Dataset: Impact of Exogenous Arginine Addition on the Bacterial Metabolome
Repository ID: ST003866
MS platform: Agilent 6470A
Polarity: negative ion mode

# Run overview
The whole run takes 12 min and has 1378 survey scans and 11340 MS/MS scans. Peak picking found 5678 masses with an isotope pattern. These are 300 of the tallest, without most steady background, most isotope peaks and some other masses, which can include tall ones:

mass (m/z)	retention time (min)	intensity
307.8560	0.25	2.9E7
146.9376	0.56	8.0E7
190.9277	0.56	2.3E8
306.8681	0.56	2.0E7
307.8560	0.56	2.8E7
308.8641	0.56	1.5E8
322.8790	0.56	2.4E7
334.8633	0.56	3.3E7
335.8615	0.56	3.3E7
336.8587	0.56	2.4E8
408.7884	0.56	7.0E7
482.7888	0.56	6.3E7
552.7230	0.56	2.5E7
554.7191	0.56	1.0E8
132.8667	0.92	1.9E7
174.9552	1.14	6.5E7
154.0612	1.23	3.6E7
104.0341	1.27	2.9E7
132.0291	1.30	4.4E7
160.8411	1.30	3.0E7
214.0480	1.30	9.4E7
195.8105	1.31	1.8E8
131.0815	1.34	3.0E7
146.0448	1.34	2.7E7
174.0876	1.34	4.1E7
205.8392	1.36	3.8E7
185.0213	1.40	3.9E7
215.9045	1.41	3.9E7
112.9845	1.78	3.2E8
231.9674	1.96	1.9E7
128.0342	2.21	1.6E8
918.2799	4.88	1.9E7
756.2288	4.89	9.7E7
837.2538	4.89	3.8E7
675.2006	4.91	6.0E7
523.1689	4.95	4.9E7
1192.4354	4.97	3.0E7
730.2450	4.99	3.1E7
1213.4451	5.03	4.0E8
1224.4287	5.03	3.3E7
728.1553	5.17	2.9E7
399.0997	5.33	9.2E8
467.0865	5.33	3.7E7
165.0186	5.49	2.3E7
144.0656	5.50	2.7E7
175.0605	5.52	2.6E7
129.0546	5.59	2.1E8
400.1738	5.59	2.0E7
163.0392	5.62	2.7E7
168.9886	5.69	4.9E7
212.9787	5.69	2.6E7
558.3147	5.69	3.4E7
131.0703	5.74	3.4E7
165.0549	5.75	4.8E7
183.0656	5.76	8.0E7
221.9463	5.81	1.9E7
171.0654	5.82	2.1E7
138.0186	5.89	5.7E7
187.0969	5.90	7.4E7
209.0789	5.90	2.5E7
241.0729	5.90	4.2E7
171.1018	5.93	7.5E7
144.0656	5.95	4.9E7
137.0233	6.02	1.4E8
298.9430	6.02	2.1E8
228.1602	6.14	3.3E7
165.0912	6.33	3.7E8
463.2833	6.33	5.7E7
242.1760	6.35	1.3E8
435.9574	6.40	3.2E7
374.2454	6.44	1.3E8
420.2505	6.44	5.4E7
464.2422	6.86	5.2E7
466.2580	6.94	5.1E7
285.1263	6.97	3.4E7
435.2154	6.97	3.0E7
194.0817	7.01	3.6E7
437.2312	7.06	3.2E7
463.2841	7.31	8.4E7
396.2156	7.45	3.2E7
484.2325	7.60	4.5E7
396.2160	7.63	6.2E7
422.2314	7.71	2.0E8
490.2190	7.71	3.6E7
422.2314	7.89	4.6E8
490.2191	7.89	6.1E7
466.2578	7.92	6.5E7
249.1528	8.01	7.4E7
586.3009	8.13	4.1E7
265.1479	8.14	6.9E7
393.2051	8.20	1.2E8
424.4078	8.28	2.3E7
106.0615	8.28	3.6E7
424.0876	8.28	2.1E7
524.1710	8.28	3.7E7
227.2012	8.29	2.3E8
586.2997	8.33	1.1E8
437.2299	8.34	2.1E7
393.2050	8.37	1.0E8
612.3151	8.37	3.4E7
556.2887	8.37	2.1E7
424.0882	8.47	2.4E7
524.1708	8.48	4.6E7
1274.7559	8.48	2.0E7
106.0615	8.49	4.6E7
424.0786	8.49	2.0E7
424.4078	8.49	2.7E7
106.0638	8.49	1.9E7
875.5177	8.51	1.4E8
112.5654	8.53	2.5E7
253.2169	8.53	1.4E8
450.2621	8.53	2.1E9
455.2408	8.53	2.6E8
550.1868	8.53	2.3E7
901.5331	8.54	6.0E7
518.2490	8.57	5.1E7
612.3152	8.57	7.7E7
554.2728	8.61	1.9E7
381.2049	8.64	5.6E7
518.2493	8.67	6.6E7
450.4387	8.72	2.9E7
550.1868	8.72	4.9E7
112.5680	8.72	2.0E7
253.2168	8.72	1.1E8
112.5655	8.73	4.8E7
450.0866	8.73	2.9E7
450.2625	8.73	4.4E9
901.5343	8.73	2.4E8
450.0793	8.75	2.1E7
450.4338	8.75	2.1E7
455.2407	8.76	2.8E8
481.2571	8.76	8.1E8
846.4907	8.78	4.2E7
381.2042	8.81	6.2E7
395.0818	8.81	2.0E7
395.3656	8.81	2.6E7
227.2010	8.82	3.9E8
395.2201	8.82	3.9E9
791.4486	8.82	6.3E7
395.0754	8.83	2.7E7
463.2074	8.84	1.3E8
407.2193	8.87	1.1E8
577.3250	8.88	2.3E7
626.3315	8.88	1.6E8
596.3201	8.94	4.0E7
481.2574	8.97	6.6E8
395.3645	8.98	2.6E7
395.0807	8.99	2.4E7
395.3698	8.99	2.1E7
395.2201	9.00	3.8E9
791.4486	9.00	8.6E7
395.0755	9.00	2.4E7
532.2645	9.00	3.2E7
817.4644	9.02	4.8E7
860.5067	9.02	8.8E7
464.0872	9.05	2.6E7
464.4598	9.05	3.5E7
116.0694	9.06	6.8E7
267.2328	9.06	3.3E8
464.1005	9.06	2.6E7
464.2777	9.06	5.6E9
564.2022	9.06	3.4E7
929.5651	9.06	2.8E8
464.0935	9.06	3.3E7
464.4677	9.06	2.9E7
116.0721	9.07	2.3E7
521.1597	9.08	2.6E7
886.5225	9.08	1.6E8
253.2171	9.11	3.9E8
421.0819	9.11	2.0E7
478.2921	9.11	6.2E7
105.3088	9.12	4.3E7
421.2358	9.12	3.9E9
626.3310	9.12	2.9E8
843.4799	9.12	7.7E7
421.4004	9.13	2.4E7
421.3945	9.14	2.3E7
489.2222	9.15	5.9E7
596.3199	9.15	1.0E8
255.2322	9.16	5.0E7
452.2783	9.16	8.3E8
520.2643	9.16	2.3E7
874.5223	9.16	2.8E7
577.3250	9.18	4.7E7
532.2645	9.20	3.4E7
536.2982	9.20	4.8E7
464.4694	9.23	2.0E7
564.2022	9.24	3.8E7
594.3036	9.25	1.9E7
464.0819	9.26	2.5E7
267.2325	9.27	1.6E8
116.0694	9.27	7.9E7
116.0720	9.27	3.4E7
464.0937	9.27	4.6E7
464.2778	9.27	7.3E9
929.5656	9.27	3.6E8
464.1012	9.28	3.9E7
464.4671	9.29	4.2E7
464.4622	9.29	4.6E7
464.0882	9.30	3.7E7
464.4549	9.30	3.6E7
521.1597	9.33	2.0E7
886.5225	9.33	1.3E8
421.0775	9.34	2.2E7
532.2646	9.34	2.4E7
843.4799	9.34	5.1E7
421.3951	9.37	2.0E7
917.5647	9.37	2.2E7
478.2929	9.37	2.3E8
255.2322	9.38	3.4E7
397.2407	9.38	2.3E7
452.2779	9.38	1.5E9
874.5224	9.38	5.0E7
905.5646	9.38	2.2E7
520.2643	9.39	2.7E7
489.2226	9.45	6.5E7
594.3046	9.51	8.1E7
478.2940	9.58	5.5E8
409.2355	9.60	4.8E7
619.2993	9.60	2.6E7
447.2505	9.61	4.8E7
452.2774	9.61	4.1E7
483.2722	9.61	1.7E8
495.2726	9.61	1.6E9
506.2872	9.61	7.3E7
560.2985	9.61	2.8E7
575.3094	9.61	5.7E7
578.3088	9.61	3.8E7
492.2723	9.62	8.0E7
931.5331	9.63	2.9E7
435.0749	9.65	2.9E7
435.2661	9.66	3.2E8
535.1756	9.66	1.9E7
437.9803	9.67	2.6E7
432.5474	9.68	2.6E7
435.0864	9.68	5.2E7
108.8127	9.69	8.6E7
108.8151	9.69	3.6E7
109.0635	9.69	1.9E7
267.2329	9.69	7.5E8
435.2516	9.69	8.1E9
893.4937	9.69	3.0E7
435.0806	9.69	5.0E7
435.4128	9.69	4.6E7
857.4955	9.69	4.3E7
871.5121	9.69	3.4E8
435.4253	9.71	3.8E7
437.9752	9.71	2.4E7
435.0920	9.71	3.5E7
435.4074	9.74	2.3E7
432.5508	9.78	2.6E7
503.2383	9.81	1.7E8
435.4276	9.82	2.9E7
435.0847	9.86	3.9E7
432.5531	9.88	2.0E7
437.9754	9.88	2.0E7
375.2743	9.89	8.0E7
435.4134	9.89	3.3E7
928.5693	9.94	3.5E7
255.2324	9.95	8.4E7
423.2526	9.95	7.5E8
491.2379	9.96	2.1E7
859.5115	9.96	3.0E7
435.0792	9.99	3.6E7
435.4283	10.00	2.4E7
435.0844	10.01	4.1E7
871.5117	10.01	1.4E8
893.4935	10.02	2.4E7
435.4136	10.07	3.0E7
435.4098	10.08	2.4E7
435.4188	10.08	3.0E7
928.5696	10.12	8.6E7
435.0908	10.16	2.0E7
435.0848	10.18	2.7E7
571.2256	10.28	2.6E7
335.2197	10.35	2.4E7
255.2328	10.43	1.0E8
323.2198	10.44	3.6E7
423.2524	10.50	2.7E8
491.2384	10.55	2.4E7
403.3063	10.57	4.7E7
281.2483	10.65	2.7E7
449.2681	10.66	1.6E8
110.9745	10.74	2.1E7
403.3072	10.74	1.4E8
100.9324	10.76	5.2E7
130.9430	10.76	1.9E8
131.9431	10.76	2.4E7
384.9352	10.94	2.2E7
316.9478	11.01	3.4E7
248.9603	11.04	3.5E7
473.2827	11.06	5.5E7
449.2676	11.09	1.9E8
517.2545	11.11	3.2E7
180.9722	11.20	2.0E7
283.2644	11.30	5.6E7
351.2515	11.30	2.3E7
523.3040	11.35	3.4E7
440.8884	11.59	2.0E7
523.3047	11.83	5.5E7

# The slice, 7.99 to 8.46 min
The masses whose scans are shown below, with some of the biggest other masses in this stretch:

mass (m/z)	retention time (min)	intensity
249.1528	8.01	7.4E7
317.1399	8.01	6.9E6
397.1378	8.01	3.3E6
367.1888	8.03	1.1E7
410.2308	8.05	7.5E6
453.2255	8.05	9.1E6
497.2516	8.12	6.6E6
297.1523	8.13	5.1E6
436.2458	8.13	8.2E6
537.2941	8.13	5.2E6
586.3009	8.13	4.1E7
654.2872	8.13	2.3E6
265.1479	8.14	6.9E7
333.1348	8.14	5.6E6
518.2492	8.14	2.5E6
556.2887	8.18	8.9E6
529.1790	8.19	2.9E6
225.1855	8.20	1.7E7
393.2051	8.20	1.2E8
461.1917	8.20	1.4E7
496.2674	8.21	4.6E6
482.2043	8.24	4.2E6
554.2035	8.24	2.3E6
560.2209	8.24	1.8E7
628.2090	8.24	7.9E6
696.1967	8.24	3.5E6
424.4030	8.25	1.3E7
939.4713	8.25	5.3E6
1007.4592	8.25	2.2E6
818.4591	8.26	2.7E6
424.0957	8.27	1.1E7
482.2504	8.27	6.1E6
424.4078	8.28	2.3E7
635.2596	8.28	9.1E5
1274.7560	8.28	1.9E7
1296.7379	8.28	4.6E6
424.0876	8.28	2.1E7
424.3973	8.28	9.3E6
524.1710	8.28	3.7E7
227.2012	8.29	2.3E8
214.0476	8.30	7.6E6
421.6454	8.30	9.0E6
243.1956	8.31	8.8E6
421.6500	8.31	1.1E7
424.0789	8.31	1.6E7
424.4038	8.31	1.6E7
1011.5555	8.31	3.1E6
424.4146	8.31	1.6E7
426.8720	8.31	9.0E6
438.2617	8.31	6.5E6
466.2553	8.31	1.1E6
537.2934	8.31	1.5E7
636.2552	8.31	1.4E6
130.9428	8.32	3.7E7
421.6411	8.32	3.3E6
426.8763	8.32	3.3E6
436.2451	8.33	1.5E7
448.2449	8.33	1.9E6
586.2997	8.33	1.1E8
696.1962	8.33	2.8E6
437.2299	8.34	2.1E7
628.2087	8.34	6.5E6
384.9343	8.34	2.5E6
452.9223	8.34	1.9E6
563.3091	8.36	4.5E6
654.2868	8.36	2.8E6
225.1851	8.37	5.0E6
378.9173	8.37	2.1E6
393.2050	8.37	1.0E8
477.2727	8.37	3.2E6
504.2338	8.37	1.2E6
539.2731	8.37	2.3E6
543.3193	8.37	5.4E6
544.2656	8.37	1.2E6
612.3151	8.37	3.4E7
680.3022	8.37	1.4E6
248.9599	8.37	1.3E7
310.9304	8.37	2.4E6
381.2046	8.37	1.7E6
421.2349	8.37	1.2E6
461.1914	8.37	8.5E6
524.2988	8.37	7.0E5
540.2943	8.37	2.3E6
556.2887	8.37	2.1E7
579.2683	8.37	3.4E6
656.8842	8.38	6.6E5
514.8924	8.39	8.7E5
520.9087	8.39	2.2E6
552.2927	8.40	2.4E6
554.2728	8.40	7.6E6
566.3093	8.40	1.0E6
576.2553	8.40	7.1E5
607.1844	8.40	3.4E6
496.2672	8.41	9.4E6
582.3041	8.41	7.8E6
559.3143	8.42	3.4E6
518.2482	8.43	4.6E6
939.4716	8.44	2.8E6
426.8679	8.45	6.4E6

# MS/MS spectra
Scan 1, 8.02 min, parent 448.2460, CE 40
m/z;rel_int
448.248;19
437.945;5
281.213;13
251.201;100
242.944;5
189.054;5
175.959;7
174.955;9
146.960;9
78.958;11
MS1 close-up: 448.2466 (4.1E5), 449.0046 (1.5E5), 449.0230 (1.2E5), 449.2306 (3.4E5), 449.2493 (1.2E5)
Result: Ion C21H39NO7P-, likely [M-H]- of C21H40NO7P; structure open.
Assigned peaks: 78.958: O3P- | 189.054: C11H9O3- | 251.201: C16H27O2- | 281.213: C20H27N-• | 448.248: C21H39NO7P- (precursor)

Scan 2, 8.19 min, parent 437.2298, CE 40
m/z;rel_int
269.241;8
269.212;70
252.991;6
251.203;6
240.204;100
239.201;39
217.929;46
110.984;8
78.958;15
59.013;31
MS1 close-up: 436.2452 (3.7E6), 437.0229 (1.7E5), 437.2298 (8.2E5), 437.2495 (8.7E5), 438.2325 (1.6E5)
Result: Ion C20H38O8P-, likely [M-H]- of C20H39O8P; structure open. Class: Glycerophospholipids. The spectrum may be mixed.
Assigned peaks: 59.013: C2H3O2- | 78.958: O3P- | 110.984: CH4O4P- | 239.201: C15H27O2- | 269.212: C16H29O3-

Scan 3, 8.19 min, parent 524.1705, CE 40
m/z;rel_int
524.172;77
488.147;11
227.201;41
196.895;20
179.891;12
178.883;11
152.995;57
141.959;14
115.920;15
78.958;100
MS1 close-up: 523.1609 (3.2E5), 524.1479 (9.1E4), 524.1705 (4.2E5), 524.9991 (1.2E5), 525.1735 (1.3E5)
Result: Losses from the precursor: 2 H2O to 488.147.

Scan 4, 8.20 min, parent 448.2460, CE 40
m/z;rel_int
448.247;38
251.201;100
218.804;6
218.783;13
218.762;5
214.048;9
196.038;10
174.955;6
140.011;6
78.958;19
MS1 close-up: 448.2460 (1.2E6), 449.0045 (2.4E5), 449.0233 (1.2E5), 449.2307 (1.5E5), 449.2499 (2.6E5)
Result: Level 3: LPE 16:2 | C21H40NO7P | [M-H]-.
Assigned peaks: 78.958: O3P- | 140.011: C2H7NO4P- | 196.038: C5H11NO5P- | 214.048: C5H13NO6P- | 251.201: C16H27O2- | 448.247: C21H39NO7P- (precursor)

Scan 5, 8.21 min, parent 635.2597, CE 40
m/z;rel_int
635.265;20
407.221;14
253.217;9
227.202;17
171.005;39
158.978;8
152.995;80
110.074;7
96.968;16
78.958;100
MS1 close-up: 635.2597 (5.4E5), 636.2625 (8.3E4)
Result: Ranked ion formulas (unconfirmed): C26H45N4O10P2- 0.48.

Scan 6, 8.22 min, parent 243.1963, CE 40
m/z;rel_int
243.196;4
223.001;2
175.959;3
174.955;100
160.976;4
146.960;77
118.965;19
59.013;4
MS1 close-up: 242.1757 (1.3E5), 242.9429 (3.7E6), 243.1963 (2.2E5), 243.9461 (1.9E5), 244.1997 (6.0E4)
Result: Ion C14H27O3-, likely [M-H]- of C14H28O3; structure open. Much of the strong signal is not assigned to this ion. The spectrum may be mixed.

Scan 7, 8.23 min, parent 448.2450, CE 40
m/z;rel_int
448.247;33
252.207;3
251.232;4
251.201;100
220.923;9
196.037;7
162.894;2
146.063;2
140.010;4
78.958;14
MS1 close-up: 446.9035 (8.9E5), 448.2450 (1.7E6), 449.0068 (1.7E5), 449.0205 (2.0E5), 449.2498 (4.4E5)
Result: Lipid: LPE 16:2 (C21H40NO7P, [M-H]-).
Assigned peaks: 78.958: O3P- | 196.037: C5H11NO5P- | 251.201: C16H27O2- | 448.247: C21H39NO7P- (precursor)

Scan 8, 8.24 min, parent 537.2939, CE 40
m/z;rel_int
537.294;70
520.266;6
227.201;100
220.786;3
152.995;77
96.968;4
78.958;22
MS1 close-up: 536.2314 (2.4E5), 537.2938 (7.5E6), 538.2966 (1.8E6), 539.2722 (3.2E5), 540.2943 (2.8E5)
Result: Ranked ion formulas (unconfirmed): C24H46N2O9P- 0.16.

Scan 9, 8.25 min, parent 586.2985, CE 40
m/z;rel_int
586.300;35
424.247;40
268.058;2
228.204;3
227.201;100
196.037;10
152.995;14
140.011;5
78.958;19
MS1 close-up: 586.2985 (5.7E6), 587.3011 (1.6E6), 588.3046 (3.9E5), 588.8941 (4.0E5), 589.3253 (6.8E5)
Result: Best ion formula, uncertain: C25H49NO12P-. Class: Glycerophospholipids.
Assigned peaks: 78.958: O3P- | 140.011: C2H7NO4P- | 152.995: C3H6O5P- | 196.037: C5H11NO5P- | 227.201: C14H27O2- | 424.247: C19H39NO7P- | 586.300: C25H49NO12P- (precursor)
Ranked candidates for C25H50NO12P [M-H]-: 0.10 CCCCCCCCCCCCCC(=O)OCC(O)COP(=O)(O)OCCNCC1(O)OCC(O)C(O)C1O (in silico) | 0.90 none of these

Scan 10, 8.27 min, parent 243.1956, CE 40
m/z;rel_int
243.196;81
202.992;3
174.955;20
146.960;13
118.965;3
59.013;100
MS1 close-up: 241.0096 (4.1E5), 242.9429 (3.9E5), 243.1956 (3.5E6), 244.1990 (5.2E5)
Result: Tentatively hydroxytetradecanoate, CCCCCCCCCCCC(O)CC(=O)O or a related isomer (C14H28O3, [M-H]-). Class: Fatty Acyls.
Assigned peaks: 59.013: C2H3O2- | 243.196: C14H27O3- (precursor)

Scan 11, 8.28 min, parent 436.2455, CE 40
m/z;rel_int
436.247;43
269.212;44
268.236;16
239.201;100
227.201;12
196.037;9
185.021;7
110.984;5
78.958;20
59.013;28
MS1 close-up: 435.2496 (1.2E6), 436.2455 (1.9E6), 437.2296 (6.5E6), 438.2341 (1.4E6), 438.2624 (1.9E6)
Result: Fragments are those of a lysophosphatidylethanolamine. Mass fits LPE 15:1, C20H40NO7P, as [M-H]-.
Assigned peaks: 59.013: C2H3O2- | 78.958: O3P- | 185.021: C4H10O6P- | 196.037: C5H11NO5P- | 227.201: C14H27O2- | 239.201: C15H27O2- | 269.212: C16H29O3- | 436.247: C20H39NO7P- (precursor)

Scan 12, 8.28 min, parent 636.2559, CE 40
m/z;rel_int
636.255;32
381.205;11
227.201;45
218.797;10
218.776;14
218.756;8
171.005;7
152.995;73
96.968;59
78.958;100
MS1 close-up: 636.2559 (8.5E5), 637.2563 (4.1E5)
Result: Ranked ion formulas (unconfirmed): C31H43NO11P- 0.36.

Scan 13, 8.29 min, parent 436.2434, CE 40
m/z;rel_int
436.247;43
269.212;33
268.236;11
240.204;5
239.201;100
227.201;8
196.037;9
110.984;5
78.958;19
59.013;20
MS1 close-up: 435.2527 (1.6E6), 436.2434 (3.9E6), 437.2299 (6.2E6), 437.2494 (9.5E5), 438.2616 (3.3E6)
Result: Tentatively the lipid LPE 15:1 (C20H40NO7P, [M-H]-).
Assigned peaks: 59.013: C2H3O2- | 78.958: O3P- | 110.984: CH4O4P- | 196.037: C5H11NO5P- | 227.201: C14H27O2- | 239.201: C15H27O2- | 269.212: C16H29O3- | 436.247: C20H39NO7P- (precursor)

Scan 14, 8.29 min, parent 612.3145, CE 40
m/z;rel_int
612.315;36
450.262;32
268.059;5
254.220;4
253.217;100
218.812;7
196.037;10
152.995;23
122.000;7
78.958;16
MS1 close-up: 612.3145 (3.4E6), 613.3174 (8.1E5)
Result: Ion C27H51NO12P-, likely [M-H]- of C27H52NO12P; structure open. Class: Glycerophospholipids.
Assigned peaks: 78.958: O3P- | 122.000: C2H5NO3P- | 152.995: C3H6O5P- | 196.037: C5H11NO5P- | 253.217: C16H29O2- | 450.262: C21H41NO7P- | 612.315: C27H51NO12P- (precursor)
Ranked candidates for C27H52NO12P [M-H]-: 0.18 CCCCCCC=CCCCCCCCC(=O)OCC(O)COP(=O)(O)OCCNCC1(O)OCC(O)C(O)C1O (in silico) | 0.03 CCCCCCC=CCCCCCCCC(=O)OC(COC1OC(CO)C(O)C(O)C1O)COP(=O)(O)OCCN (in silico) | 0.79 none of these

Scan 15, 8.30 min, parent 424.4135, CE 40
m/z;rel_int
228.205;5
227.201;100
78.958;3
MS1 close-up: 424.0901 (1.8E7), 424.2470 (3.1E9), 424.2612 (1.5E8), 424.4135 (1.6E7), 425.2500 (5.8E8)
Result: Ranked ion formulas (unconfirmed): C27H54NO2- 0.61. Top candidate: [M-H]- of C27H55NO2. The spectrum may be mixed.

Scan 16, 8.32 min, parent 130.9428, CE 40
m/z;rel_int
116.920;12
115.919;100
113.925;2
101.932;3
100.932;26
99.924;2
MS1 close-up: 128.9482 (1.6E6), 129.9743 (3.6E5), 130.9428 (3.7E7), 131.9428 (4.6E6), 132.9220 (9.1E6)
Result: Reads as inorganic or metal-containing ion.

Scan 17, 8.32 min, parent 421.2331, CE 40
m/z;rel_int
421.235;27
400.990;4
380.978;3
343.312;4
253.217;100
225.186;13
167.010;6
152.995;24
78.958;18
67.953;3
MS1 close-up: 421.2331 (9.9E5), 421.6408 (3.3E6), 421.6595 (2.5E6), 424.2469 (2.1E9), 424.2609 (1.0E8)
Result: Ion C20H38O7P-, likely [M-H]- of C20H39O7P; structure open. Class: Glycerophospholipids.
Assigned peaks: 78.958: O3P- | 152.995: C3H6O5P- | 167.010: C4H8O5P- | 225.186: C14H25O2- | 253.217: C16H29O2- | 421.235: C20H38O7P- (precursor)
Ranked candidates for C20H39O7P [M-H]-: 0.17 CCCCCCC=CCCCCCCCC(=O)OCC(O)COP(=O)(O)OC (in silico) | 0.04 CCCCCCC=CCCCCCCCC(=O)OC(CO)COP(=O)(O)OC (in silico) | 0.79 none of these

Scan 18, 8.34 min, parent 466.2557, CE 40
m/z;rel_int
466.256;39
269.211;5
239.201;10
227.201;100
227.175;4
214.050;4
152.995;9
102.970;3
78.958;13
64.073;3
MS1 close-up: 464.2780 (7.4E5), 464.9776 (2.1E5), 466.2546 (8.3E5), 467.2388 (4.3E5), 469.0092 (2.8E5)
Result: Ion C21H41NO8P-, likely [M-H]- of C21H42NO8P; structure open. Class: Glycerophospholipids.
Assigned peaks: 78.958: O3P- | 152.995: C3H6O5P- | 214.050: C12H8NO3- | 227.201: C14H27O2- | 239.201: C15H27O2- | 269.211: C16H29O3- | 466.256: C21H41NO8P- (precursor)

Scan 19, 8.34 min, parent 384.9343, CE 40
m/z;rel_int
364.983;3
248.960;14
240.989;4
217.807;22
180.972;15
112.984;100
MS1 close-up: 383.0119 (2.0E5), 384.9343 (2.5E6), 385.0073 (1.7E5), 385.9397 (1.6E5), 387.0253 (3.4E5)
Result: Probably not a sample metabolite as such: salt cluster ion, C6O6F9Na2-.

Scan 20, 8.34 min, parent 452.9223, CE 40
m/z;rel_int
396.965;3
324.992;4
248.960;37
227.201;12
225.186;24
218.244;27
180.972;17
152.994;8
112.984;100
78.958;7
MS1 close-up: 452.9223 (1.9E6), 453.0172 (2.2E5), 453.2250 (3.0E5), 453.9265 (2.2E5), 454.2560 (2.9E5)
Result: Probably not a sample metabolite as such: salt cluster ion, C7H7O14Na6-.

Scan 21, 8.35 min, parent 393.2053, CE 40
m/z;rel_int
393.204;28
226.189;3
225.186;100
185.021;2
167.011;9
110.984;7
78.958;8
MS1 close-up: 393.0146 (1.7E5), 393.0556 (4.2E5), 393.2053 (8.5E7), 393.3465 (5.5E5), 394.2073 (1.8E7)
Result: Ion C18H34O7P-, likely [M-H]- of C18H35O7P; structure open. Class: Glycerophospholipids.
Assigned peaks: 78.958: O3P- | 110.984: CH4O4P- | 167.011: C4H8O5P- | 225.186: C14H25O2- | 393.204: C18H34O7P- (precursor)
Ranked candidates for C18H35O7P [M-H]-: 0.11 CCCCC=CCCCCCCCC(=O)OCC(O)COP(=O)(O)OC (in silico) | 0.07 CCCCC=CCCCCCCCC(=O)OC(CO)COP(=O)(O)OC (in silico) | 0.82 none of these

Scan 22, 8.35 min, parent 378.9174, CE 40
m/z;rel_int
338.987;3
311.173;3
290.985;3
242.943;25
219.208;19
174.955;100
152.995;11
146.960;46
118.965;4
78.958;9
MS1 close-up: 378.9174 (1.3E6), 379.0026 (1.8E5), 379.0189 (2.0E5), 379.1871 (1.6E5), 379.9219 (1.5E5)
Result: Reads as inorganic or metal-containing ion.

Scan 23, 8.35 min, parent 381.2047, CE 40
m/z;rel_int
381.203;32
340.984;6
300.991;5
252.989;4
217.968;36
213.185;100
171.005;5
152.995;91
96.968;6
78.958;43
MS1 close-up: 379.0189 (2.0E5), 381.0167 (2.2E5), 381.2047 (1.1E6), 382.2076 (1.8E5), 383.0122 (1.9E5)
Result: Ion formula C17H34O7P-; adduct and structure open. Class: Glycerophospholipids.
Assigned peaks: 78.958: O3P- | 96.968: H2O4P- | 152.995: C3H6O5P- | 171.005: C3H8O6P- | 213.185: C13H25O2- | 381.203: C17H34O7P- (precursor)

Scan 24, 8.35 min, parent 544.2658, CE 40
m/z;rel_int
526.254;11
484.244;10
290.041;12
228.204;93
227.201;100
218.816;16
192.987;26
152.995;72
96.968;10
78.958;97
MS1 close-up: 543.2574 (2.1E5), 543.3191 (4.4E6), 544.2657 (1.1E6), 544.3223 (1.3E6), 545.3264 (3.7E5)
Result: Likely the lipid LPS 18:1 (C24H46NO9P, [M+Na-2H]-). Another ion of the same compound would help confirm this. The spectrum may be mixed.
Assigned peaks: 78.958: O3P- | 96.968: H2O4P- | 192.987: C3H7NaO6P- | 227.201: C14H27O2- | 526.254: C24H42NNaO8P- loss of H2O

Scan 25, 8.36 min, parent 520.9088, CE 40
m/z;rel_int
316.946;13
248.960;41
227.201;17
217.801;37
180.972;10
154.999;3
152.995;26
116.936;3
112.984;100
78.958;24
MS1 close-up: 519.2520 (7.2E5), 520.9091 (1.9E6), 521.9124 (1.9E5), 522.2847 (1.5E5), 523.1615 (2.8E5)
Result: Reads as inorganic or metal-containing ion.

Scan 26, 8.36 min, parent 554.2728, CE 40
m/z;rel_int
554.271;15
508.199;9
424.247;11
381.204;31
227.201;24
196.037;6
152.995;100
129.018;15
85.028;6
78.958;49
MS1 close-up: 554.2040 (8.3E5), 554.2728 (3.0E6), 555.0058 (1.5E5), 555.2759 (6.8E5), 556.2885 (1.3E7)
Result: Ion C24H45NO11P-, likely [M-H]- of C24H46NO11P; structure open. Class: Glycerophospholipids.
Assigned peaks: 78.958: O3P- | 85.028: C4H5O2- | 129.018: C5H5O4- | 152.995: C3H6O5P- | 196.037: C5H11NO5P- | 227.201: C14H27O2- | 381.204: C17H34O7P- | 424.247: C19H39NO7P- | 554.271: C24H45NO11P- (precursor)

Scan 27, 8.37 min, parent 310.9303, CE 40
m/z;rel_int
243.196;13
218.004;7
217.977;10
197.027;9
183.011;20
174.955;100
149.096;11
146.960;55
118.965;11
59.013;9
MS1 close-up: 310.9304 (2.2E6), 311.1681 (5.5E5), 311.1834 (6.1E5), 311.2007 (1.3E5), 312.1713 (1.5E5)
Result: Reads as inorganic or metal-containing ion.

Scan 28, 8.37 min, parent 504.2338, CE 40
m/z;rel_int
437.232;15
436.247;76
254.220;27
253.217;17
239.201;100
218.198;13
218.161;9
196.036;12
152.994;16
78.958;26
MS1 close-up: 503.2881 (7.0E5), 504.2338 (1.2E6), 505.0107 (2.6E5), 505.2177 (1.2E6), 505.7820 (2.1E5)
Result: Ion formula C21H40NNaO9P-; adduct and structure open. Class: Glycerophospholipids. Another ion of the same compound would help confirm this.
Assigned peaks: 78.958: O3P- | 239.201: C15H27O2- | 253.217: C16H29O2-

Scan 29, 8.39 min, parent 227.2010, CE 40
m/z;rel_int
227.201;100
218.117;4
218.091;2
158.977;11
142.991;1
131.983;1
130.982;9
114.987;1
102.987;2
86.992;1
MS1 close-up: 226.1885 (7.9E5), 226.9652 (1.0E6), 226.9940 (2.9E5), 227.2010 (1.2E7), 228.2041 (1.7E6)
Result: Best ion formula, uncertain: C14H27O2-. This scan alone may not settle the call.

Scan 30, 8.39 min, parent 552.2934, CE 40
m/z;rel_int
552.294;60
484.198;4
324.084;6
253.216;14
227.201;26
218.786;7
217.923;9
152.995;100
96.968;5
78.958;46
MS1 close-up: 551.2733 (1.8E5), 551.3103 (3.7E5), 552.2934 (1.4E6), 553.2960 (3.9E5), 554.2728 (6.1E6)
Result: Likely the lipid PS 19:0 (C25H48NO10P, [M-H]-).
Assigned peaks: 78.958: O3P- | 152.995: C3H6O5P- | 227.201: C14H27O2- | 253.216: C16H29O2- | 324.084: C11H19NO8P- | 552.294: C25H47NO10P- (precursor)

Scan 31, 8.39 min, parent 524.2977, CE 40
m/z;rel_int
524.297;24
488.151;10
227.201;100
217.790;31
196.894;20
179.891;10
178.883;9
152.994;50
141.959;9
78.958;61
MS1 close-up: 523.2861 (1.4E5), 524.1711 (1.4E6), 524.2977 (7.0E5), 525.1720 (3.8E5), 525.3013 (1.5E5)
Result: Likely the lipid LPS 18:0 (C24H48NO9P, [M-H]-). The spectrum may be mixed.
Assigned peaks: 78.958: O3P- | 152.994: C3H6O5P- | 227.201: C14H27O2- | 524.297: C24H47NO9P- (precursor)

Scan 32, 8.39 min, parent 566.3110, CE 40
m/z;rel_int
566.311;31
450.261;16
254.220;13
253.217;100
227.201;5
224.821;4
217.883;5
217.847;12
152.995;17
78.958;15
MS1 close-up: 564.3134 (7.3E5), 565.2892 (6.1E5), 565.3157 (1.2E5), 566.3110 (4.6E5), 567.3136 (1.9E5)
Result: Best ion formula, uncertain: C26H49NO10P-. Another ion of the same compound would help confirm this.
Assigned peaks: 78.958: O3P- | 152.995: C3H6O5P- | 227.201: C14H27O2- | 253.217: C16H29O2- | 450.261: C21H41NO7P- | 566.311: C26H49NO10P- (precursor)

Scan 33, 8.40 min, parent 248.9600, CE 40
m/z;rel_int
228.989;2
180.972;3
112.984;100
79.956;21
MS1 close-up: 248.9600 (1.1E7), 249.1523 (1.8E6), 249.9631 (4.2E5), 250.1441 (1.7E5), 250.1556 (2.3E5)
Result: Ion formula C10H2O6P-; adduct and structure open. Possibly formed in the source. Much of the strong signal is not assigned to this ion.

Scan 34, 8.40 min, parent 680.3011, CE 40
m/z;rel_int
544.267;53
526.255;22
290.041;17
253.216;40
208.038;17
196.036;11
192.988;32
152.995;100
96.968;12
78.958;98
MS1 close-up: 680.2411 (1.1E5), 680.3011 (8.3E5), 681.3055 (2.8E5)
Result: Elutes with scan 14, and the two masses fit one molecule, C27H52NO12P, as [M-H]- there and [M-H+HCOONa]- here. That would make the ion C28H52NNaO14P-.
Assigned peaks: 78.958: O3P- | 96.968: H2O4P- | 192.988: C3H7NaO6P- | 253.216: C16H29O2- | 526.255: C26H41NO8P- | 544.267: C26H43NO9P-

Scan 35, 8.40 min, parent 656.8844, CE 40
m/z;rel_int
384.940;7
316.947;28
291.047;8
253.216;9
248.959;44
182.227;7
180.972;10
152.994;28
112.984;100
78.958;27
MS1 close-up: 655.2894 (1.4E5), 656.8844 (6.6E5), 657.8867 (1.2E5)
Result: Reads as inorganic or metal-containing ion.

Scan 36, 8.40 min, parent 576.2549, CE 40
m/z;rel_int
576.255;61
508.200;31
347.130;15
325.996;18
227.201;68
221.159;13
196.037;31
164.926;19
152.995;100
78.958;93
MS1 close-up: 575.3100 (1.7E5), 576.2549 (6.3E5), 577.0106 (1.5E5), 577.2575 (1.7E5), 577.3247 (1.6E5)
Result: Elutes with scan 26, and together they fit one molecule, C24H46NO11P, as [M-H]- there and [M+Na-2H]- here. Without that clue: Tentatively the lipid LPS 17:1 (C23H44NO9P, [M-H+HCOONa]-). Another ion of the same compound would help confirm this.
Assigned peaks: 78.958: O3P- | 227.201: C14H27O2- | 576.255: C24H44NNaO11P- (precursor)

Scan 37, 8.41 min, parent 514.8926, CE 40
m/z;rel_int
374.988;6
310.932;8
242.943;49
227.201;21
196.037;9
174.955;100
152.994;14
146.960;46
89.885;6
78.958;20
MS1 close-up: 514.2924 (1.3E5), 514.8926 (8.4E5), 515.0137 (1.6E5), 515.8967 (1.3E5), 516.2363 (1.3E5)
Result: Reads as inorganic or metal-containing ion.

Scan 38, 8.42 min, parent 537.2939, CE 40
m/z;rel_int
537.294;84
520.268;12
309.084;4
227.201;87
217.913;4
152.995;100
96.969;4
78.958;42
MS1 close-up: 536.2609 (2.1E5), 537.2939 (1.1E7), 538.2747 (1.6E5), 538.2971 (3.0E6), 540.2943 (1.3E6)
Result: Ranked ion formulas (unconfirmed): C24H46N2O9P- 0.13. Losses from the precursor: NH3 to 520.268.

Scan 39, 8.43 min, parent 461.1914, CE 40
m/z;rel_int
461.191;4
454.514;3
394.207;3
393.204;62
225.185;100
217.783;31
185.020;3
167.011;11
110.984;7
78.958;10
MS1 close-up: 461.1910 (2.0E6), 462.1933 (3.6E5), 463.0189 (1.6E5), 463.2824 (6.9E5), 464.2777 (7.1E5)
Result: Appears at about the same time as scan 21, and the two masses fit one molecule, C18H35O7P, as [M-H]- there and [M-H+HCOONa]- here. So this ion is probably C19H35NaO9P-.
Assigned peaks: 78.958: O3P- | 225.185: C14H25O2- | 393.204: C18H34O7P- loss of CHNaO2 | 461.191: C19H35NaO9P- (precursor)

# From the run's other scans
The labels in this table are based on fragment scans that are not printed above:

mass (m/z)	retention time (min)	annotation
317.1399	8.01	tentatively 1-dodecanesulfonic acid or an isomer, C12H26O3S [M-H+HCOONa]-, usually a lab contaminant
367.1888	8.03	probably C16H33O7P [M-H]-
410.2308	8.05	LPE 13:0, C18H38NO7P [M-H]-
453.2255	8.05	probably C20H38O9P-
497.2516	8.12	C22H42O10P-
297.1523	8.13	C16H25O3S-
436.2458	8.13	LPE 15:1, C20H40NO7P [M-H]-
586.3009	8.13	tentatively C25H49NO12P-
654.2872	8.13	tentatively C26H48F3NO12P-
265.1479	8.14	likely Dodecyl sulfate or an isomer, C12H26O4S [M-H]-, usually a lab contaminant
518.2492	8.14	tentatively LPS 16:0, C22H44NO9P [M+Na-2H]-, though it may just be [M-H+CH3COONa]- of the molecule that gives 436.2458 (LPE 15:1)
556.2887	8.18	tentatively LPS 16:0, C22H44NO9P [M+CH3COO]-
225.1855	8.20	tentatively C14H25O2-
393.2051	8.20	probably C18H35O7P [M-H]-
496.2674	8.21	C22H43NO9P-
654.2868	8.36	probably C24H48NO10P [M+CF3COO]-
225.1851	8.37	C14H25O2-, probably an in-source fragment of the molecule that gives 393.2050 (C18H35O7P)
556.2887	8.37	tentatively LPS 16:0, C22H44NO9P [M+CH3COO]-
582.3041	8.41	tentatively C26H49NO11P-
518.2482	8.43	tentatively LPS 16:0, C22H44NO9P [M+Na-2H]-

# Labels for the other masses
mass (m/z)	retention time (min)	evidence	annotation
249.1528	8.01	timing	probably [M-H]- of the molecule that gives 317.1399 (tentatively 1-dodecanesulfonic acid or an isomer), usually a lab contaminant
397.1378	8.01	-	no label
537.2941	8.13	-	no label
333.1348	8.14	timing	probably [M-H+HCOONa]- of the molecule that gives 265.1479 (likely Dodecyl sulfate or an isomer), usually a lab contaminant
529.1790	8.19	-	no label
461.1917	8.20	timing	probably [M-H+HCOONa]- of the molecule that gives 393.2051 (C18H35O7P)
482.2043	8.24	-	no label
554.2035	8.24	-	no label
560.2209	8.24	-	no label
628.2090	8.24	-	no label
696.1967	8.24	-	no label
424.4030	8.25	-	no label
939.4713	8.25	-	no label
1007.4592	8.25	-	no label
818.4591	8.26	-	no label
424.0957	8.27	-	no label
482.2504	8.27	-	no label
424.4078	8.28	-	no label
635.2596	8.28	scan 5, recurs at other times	no label (perhaps background, or a peak's tail)
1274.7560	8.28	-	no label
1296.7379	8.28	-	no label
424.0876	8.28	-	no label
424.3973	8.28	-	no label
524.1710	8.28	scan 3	no label
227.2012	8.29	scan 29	tentatively C14H27O2-
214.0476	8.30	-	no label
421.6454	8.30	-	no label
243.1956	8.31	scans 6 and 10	tentatively hydroxytetradecanoate or an isomer, C14H28O3 [M-H]-
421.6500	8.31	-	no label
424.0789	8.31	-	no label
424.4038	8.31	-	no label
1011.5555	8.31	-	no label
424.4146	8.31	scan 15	no label
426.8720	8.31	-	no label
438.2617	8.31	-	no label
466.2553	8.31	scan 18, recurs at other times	probably C21H42NO8P [M-H]- (perhaps background, or a peak's tail)
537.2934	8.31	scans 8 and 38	no label
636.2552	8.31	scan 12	no label
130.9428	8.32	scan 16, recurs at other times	probably an inorganic or metal-containing ion (perhaps background, or a peak's tail)
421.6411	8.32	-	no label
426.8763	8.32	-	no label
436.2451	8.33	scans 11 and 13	LPE 15:1, C20H40NO7P [M-H]-
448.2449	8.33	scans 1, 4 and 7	LPE 16:2, C21H40NO7P [M-H]-
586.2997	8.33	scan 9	tentatively C25H49NO12P-
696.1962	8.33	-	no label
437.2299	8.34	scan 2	probably C20H39O8P [M-H]- (the spectrum may be mixed)
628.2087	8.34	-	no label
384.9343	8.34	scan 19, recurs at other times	probably a salt cluster ion (perhaps background, or a peak's tail)
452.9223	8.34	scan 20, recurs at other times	probably a salt cluster ion (perhaps background, or a peak's tail)
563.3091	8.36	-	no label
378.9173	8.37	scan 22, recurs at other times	probably an inorganic or metal-containing ion (perhaps background, or a peak's tail)
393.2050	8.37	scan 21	probably C18H35O7P [M-H]-
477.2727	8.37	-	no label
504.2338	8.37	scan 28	probably C21H40NNaO9P-
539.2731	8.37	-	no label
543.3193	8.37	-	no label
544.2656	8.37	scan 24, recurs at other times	likely LPS 18:1, C24H46NO9P [M+Na-2H]- (the spectrum may be mixed) (perhaps background, or a peak's tail)
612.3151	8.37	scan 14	probably C27H52NO12P [M-H]-
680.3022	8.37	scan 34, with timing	probably [M-H+HCOONa]- of the molecule that gives 612.3151 (C27H52NO12P)
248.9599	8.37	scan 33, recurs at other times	probably C10H2O6P- (the spectrum may be mixed) (perhaps background, or a peak's tail)
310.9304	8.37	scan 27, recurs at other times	probably an inorganic or metal-containing ion (perhaps background, or a peak's tail)
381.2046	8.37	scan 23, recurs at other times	C17H34O7P- (perhaps background, or a peak's tail)
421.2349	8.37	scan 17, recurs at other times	probably C20H39O7P [M-H]- (perhaps background, or a peak's tail)
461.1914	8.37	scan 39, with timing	probably [M-H+HCOONa]- of the molecule that gives 393.2050 (C18H35O7P)
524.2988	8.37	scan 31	likely LPS 18:0, C24H48NO9P [M-H]- (the spectrum may be mixed)
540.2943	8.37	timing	probably [M-H]- of the molecule that gives 654.2868 (C24H48NO10P)
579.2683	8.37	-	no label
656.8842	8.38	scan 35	probably an inorganic or metal-containing ion
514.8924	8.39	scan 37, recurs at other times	probably an inorganic or metal-containing ion (perhaps background, or a peak's tail)
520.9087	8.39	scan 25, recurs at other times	probably an inorganic or metal-containing ion (perhaps background, or a peak's tail)
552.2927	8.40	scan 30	likely PS 19:0, C25H48NO10P [M-H]-
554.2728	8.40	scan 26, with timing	probably [M+HCOO]- of the molecule that gives 576.2553 (tentatively LPS 17:1)
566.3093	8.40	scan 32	tentatively C26H49NO10P-
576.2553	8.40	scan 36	tentatively LPS 17:1, C23H44NO9P [M-H+HCOONa]-
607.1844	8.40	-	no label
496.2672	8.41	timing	probably [M-H]- of the molecule that gives 518.2482 (tentatively LPS 16:0)
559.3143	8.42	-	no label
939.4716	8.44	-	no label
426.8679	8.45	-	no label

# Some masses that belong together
- At 8.01 min, 2 masses probably come from one molecule, tentatively 1-dodecanesulfonic acid or an isomer (C12H26O3S), usually a lab contaminant: 317.1399 [M-H+HCOONa]- and 249.1528 [M-H]-.
- At 8.14 min, 2 masses probably come from one molecule, likely Dodecyl sulfate or an isomer (C12H26O4S), usually a lab contaminant: 265.1479 [M-H]- and 333.1348 [M-H+HCOONa]-.
- At 8.20 min, 2 masses probably come from one molecule, C18H35O7P: 393.2051 [M-H]- and 461.1917 [M-H+HCOONa]-.
- At 8.36 min, 2 masses probably come from one molecule, C24H48NO10P: 654.2868 [M+CF3COO]- and 540.2943 [M-H]-.
- At 8.37 min, 3 masses probably come from one molecule, C18H35O7P: 393.2050 [M-H]-, 461.1914 [M-H+HCOONa]- and 225.1851 fragment.
- At 8.37 min, 2 masses probably come from one molecule, C27H52NO12P: 612.3151 [M-H]- and 680.3022 [M-H+HCOONa]-.
- At 8.40 min, 2 masses probably come from one molecule, tentatively LPS 17:1 (C23H44NO9P): 576.2553 [M-H+HCOONa]- and 554.2728 [M+HCOO]-.
- At 8.43 min, 2 masses probably come from one molecule, tentatively LPS 16:0 (C22H44NO9P): 518.2482 [M+Na-2H]- and 496.2672 [M-H]-.